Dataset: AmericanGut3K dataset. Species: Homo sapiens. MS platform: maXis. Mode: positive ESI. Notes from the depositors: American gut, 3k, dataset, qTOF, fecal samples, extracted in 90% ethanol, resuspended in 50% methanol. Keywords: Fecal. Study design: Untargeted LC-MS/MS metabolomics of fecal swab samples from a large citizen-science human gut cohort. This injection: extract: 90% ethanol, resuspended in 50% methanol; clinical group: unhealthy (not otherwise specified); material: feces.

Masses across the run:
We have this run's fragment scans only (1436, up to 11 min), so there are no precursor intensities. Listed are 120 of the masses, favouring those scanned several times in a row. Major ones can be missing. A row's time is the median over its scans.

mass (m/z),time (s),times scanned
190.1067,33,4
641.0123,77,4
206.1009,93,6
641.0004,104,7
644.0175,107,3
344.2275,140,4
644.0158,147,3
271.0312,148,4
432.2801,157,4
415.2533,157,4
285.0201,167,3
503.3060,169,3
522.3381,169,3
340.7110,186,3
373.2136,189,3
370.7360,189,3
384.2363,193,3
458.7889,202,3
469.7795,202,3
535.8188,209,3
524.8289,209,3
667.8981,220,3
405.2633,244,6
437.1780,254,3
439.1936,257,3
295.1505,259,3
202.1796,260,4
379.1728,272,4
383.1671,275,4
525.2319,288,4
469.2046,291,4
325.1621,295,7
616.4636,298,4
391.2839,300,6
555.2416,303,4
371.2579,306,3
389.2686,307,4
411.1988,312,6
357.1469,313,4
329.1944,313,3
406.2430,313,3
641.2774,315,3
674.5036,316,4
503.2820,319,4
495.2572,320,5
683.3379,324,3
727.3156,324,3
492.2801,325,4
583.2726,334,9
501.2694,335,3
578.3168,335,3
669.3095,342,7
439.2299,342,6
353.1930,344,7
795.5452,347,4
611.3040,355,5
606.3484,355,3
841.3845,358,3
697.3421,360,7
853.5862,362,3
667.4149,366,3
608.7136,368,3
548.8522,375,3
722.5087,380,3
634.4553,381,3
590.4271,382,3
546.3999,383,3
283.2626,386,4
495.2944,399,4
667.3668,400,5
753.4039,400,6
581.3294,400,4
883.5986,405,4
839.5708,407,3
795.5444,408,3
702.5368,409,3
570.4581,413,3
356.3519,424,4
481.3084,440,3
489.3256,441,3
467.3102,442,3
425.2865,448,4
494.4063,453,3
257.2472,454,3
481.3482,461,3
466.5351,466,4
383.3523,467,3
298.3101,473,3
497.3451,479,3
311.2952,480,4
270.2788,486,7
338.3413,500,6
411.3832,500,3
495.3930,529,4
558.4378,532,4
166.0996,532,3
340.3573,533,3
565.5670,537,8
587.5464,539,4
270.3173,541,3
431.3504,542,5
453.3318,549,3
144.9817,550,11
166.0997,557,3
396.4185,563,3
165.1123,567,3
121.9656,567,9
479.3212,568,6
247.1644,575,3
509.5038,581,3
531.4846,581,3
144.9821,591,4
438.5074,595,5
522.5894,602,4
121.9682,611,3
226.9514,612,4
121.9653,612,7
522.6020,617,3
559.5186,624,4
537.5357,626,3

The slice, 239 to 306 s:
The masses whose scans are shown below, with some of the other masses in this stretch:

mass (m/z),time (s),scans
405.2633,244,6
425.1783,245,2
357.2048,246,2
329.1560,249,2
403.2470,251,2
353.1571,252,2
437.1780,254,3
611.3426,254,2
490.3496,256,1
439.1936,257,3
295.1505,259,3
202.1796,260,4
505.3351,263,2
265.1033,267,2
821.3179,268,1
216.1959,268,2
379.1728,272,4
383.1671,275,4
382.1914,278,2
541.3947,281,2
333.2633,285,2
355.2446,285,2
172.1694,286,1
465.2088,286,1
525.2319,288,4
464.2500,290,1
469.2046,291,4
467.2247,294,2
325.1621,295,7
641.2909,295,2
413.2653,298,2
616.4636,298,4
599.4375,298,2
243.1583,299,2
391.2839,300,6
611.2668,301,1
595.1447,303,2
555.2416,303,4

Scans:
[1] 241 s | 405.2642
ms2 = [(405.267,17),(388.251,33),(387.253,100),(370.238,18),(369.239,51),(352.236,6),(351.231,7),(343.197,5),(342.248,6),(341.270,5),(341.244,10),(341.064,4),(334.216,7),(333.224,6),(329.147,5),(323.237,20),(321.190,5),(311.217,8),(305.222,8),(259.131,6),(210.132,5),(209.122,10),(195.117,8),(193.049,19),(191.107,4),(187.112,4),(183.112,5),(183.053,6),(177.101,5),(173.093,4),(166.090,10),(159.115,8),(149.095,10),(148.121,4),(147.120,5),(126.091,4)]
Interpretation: The ion is C24H37O5+. This scan alone may not settle the call. Estimated probability 0.98.
Annotated peaks:
  m/z 149.095 C10H13O+
  m/z 187.112 C13H15O+
  m/z 191.107 C12H15O2+
  m/z 193.049 C10H9O4+
  m/z 195.117 C15H15+
  m/z 259.131 C16H19O3+
  m/z 323.237 C23H31O+
  m/z 351.231 C24H31O2+ loss of 3 H2O
  m/z 387.253 C24H35O4+ loss of H2O
  m/z 405.267 precursor

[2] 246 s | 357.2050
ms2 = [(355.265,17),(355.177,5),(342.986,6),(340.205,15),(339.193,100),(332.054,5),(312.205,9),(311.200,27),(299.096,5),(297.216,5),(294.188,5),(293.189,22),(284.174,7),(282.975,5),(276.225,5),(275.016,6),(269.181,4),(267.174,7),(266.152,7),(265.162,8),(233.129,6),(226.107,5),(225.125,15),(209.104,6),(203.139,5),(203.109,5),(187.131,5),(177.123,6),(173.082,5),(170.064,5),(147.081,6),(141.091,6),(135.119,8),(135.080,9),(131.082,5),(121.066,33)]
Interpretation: [M+H]+ of C22H28O4; best candidate, uncertain: vamorolone, CC1CC2C3CCC4=CC(=O)C=CC4(C)C3=CCC2(C)C1(O)C(=O)CO. This scan alone may not settle the call. Estimated probability 0.57.
Ranked candidates for C22H28O4 [M+H]+:
  vamorolone, CC1CC2C3CCC4=CC(=O)C=CC4(C)C3=CCC2(C)C1(O)C(=O)CO: 0.57
  CC1CC2C3CCC4=CC(=O)C=CC4(C)C34OC4CC2(C)C1C(=O)CO: 0.08
  something else: 0.35
Annotated peaks:
  m/z 135.080 C9H11O+
  m/z 141.091 C8H13O2+
  m/z 267.174 C19H23O+ loss of C3H6O3
  m/z 293.189 C21H25O+ loss of CH2O2 + H2O
  m/z 311.200 C21H27O2+ loss of CH2O2
  m/z 339.193 C22H27O3+ loss of H2O
  m/z 340.205 C22H28O3+•

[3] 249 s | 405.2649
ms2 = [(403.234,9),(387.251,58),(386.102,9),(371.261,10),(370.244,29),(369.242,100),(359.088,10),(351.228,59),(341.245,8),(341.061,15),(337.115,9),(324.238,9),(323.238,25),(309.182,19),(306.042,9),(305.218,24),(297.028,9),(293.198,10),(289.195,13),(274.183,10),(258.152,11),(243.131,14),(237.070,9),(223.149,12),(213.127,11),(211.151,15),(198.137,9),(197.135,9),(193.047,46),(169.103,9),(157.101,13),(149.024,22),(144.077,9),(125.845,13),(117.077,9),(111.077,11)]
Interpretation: Ion C24H37O5+, likely [M+H]+ of C24H36O5; structure open.

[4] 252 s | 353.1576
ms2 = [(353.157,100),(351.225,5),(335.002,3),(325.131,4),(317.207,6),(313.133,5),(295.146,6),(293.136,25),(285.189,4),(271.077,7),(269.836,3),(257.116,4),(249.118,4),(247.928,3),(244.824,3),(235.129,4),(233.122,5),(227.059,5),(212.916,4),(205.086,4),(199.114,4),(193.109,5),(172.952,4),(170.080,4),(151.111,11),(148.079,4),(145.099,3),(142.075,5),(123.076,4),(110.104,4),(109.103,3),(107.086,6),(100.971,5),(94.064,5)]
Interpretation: Ion formula probably C16H26NaO7+.

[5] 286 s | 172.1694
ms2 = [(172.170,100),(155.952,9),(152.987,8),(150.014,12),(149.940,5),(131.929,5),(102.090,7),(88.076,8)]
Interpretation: Ion C10H22NO+, likely [M+H]+ of C10H21NO; structure open.

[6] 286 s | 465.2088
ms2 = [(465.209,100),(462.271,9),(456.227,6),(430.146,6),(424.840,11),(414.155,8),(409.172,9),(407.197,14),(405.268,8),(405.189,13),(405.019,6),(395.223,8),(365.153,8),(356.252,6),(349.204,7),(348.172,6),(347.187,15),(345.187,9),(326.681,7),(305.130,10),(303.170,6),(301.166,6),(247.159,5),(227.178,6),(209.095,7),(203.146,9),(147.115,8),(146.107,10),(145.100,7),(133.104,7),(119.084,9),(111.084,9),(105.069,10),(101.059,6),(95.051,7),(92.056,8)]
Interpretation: Ion formula probably C22H34NaO9+. This scan alone may not settle the call.

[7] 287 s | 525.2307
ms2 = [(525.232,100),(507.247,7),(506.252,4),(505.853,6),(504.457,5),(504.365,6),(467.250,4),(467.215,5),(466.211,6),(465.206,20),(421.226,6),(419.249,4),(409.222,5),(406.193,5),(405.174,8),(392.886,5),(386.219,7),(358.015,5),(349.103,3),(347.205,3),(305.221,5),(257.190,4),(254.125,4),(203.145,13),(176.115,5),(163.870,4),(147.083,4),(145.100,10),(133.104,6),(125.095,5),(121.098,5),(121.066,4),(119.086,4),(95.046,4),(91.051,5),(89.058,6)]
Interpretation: Ion formula probably C24H38NaO11+.

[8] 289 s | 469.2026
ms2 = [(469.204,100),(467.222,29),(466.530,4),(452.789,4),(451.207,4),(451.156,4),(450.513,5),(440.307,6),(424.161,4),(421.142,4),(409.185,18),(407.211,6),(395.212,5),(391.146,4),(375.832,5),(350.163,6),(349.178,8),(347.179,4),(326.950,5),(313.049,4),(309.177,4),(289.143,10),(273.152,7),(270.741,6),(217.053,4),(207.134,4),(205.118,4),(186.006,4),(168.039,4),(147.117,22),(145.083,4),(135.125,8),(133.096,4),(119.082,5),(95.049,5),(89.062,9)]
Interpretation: Ion formula probably C21H34NaO10+. This scan alone may not settle the call.

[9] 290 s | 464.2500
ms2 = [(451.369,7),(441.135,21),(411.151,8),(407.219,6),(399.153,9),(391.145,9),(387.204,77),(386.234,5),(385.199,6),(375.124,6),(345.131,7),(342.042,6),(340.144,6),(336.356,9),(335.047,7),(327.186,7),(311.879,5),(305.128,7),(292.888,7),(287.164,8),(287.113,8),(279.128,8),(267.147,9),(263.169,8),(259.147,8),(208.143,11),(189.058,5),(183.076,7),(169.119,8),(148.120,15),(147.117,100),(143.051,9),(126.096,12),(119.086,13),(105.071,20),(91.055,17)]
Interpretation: Ion formula probably C21H38NO10+. This scan alone may not settle the call. Estimated probability 0.81.
Annotated peaks:
  m/z 91.055 C7H7+
  m/z 105.071 C8H9+
  m/z 119.086 C9H11+
  m/z 147.117 C11H15+
  m/z 287.113 C13H19O7+
  m/z 287.164 C18H23O3+

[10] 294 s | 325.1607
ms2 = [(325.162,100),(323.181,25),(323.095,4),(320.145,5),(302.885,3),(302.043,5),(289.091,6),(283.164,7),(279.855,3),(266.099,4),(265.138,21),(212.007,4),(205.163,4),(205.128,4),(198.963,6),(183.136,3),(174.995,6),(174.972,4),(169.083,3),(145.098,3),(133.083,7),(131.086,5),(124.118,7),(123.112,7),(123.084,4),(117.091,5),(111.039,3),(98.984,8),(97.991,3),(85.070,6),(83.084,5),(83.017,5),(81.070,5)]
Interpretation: Ion formula probably C15H26NaO6+. This scan alone may not settle the call.

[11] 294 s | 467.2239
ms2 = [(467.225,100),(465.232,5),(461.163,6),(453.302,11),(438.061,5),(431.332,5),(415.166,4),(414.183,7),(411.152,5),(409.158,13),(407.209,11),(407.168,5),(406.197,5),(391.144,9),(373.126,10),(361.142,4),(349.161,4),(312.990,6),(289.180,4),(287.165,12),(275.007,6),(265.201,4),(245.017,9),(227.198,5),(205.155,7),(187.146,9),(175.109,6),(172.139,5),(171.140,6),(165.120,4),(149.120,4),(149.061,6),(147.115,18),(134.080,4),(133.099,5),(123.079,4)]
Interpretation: Ion formula probably C22H36NaO9+. This scan alone may not settle the call.

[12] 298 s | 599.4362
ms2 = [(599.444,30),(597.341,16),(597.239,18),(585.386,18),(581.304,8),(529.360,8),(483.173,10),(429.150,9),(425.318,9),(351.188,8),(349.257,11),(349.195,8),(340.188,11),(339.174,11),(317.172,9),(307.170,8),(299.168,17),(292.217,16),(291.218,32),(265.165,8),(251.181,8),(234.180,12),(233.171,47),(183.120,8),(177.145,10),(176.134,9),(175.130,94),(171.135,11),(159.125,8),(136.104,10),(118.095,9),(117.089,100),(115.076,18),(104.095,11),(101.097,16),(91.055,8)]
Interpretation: Ion formula probably C30H63O11+. Some main peaks are unassigned, so the spectrum may be mixed.

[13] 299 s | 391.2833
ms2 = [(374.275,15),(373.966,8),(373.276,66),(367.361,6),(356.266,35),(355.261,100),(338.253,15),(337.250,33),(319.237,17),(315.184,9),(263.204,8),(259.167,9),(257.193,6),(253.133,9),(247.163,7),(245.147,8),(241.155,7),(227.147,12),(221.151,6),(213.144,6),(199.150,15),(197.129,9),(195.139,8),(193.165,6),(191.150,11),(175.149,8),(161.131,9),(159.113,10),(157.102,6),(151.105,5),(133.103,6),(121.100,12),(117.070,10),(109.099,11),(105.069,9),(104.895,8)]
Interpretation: The ion is C24H39O4+. This scan alone may not settle the call.

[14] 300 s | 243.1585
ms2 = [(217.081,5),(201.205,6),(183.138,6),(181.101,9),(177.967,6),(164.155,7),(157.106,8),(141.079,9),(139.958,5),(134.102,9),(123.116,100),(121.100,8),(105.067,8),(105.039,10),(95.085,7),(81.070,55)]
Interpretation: Ion C13H23O4+, likely [M+H]+ of C13H22O4; structure open. Estimated probability 0.88.
Annotated peaks:
  m/z 81.070 C6H9+
  m/z 95.085 C7H11+
  m/z 121.100 C9H13+
  m/z 123.116 C9H15+
  m/z 183.138 C11H19O2+ loss of C2H4O2

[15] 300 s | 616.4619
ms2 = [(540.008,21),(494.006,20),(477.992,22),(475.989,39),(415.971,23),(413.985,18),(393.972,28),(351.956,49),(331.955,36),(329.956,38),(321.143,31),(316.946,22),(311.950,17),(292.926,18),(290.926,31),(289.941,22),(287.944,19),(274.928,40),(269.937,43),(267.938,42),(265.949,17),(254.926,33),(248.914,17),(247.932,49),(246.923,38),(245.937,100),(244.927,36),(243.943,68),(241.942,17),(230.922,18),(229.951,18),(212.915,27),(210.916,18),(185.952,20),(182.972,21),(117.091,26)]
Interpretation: Ion formula probably C30H66NO11+. This scan alone may not settle the call. Some main peaks are unassigned, so the spectrum may be mixed.

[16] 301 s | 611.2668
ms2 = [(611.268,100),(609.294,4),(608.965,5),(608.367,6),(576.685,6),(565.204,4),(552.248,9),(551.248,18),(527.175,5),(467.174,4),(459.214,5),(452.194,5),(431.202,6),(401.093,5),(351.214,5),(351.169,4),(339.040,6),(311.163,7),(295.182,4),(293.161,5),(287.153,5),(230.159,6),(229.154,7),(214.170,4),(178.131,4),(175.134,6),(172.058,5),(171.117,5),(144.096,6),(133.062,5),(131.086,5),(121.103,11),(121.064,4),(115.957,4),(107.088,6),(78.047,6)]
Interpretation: Ion formula probably C28H44NaO13+. This scan alone may not settle the call.

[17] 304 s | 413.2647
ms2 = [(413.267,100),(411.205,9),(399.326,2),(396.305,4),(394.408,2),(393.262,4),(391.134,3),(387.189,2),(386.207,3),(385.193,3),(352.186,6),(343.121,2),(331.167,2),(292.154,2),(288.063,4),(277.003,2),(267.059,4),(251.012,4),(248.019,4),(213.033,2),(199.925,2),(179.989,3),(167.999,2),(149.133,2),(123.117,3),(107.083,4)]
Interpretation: Ion formula probably C24H38NaO4+. This scan alone may not settle the call.

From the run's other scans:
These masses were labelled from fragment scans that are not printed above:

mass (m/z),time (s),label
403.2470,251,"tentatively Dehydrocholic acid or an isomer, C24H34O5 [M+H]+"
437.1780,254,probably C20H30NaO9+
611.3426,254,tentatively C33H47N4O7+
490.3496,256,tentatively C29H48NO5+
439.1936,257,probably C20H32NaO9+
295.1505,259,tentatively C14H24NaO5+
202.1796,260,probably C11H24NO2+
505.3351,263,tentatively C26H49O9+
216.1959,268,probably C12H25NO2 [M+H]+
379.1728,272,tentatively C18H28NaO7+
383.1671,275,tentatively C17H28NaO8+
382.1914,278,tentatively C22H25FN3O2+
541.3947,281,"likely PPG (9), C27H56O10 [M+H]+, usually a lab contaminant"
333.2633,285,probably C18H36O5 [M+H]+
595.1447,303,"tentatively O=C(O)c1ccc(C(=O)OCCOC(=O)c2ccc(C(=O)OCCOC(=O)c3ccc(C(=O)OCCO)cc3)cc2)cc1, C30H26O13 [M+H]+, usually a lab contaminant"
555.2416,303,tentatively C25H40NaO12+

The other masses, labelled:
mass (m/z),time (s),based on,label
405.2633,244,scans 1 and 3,probably C24H36O5 [M+H]+
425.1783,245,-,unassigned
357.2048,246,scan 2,"tentatively vamorolone, C22H28O4 [M+H]+"
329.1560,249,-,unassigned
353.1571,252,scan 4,tentatively C16H26NaO7+
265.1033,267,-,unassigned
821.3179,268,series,"likely an ethoxylated polymer, one of a series 44.026 Da apart in neutral mass"
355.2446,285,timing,probably [M+Na]+ of the molecule that gives 333.2633 (C18H36O5)
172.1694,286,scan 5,probably C10H21NO [M+H]+
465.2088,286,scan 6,tentatively C22H34NaO9+
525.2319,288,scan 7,tentatively C24H38NaO11+
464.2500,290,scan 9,tentatively C21H38NO10+
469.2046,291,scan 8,tentatively C21H34NaO10+
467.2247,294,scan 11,tentatively C22H36NaO9+
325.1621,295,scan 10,tentatively C15H26NaO6+
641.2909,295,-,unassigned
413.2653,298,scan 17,tentatively C24H38NaO4+
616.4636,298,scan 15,tentatively C30H66NO11+ (the spectrum may be mixed)
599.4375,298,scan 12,tentatively C30H63O11+ (the spectrum may be mixed)
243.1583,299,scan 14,probably C13H22O4 [M+H]+
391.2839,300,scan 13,probably C24H39O4+
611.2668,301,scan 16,tentatively C28H44NaO13+

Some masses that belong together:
- At 285 s, 2 masses probably come from one molecule, C18H36O5: 333.2633 [M+H]+ and 355.2446 [M+Na]+.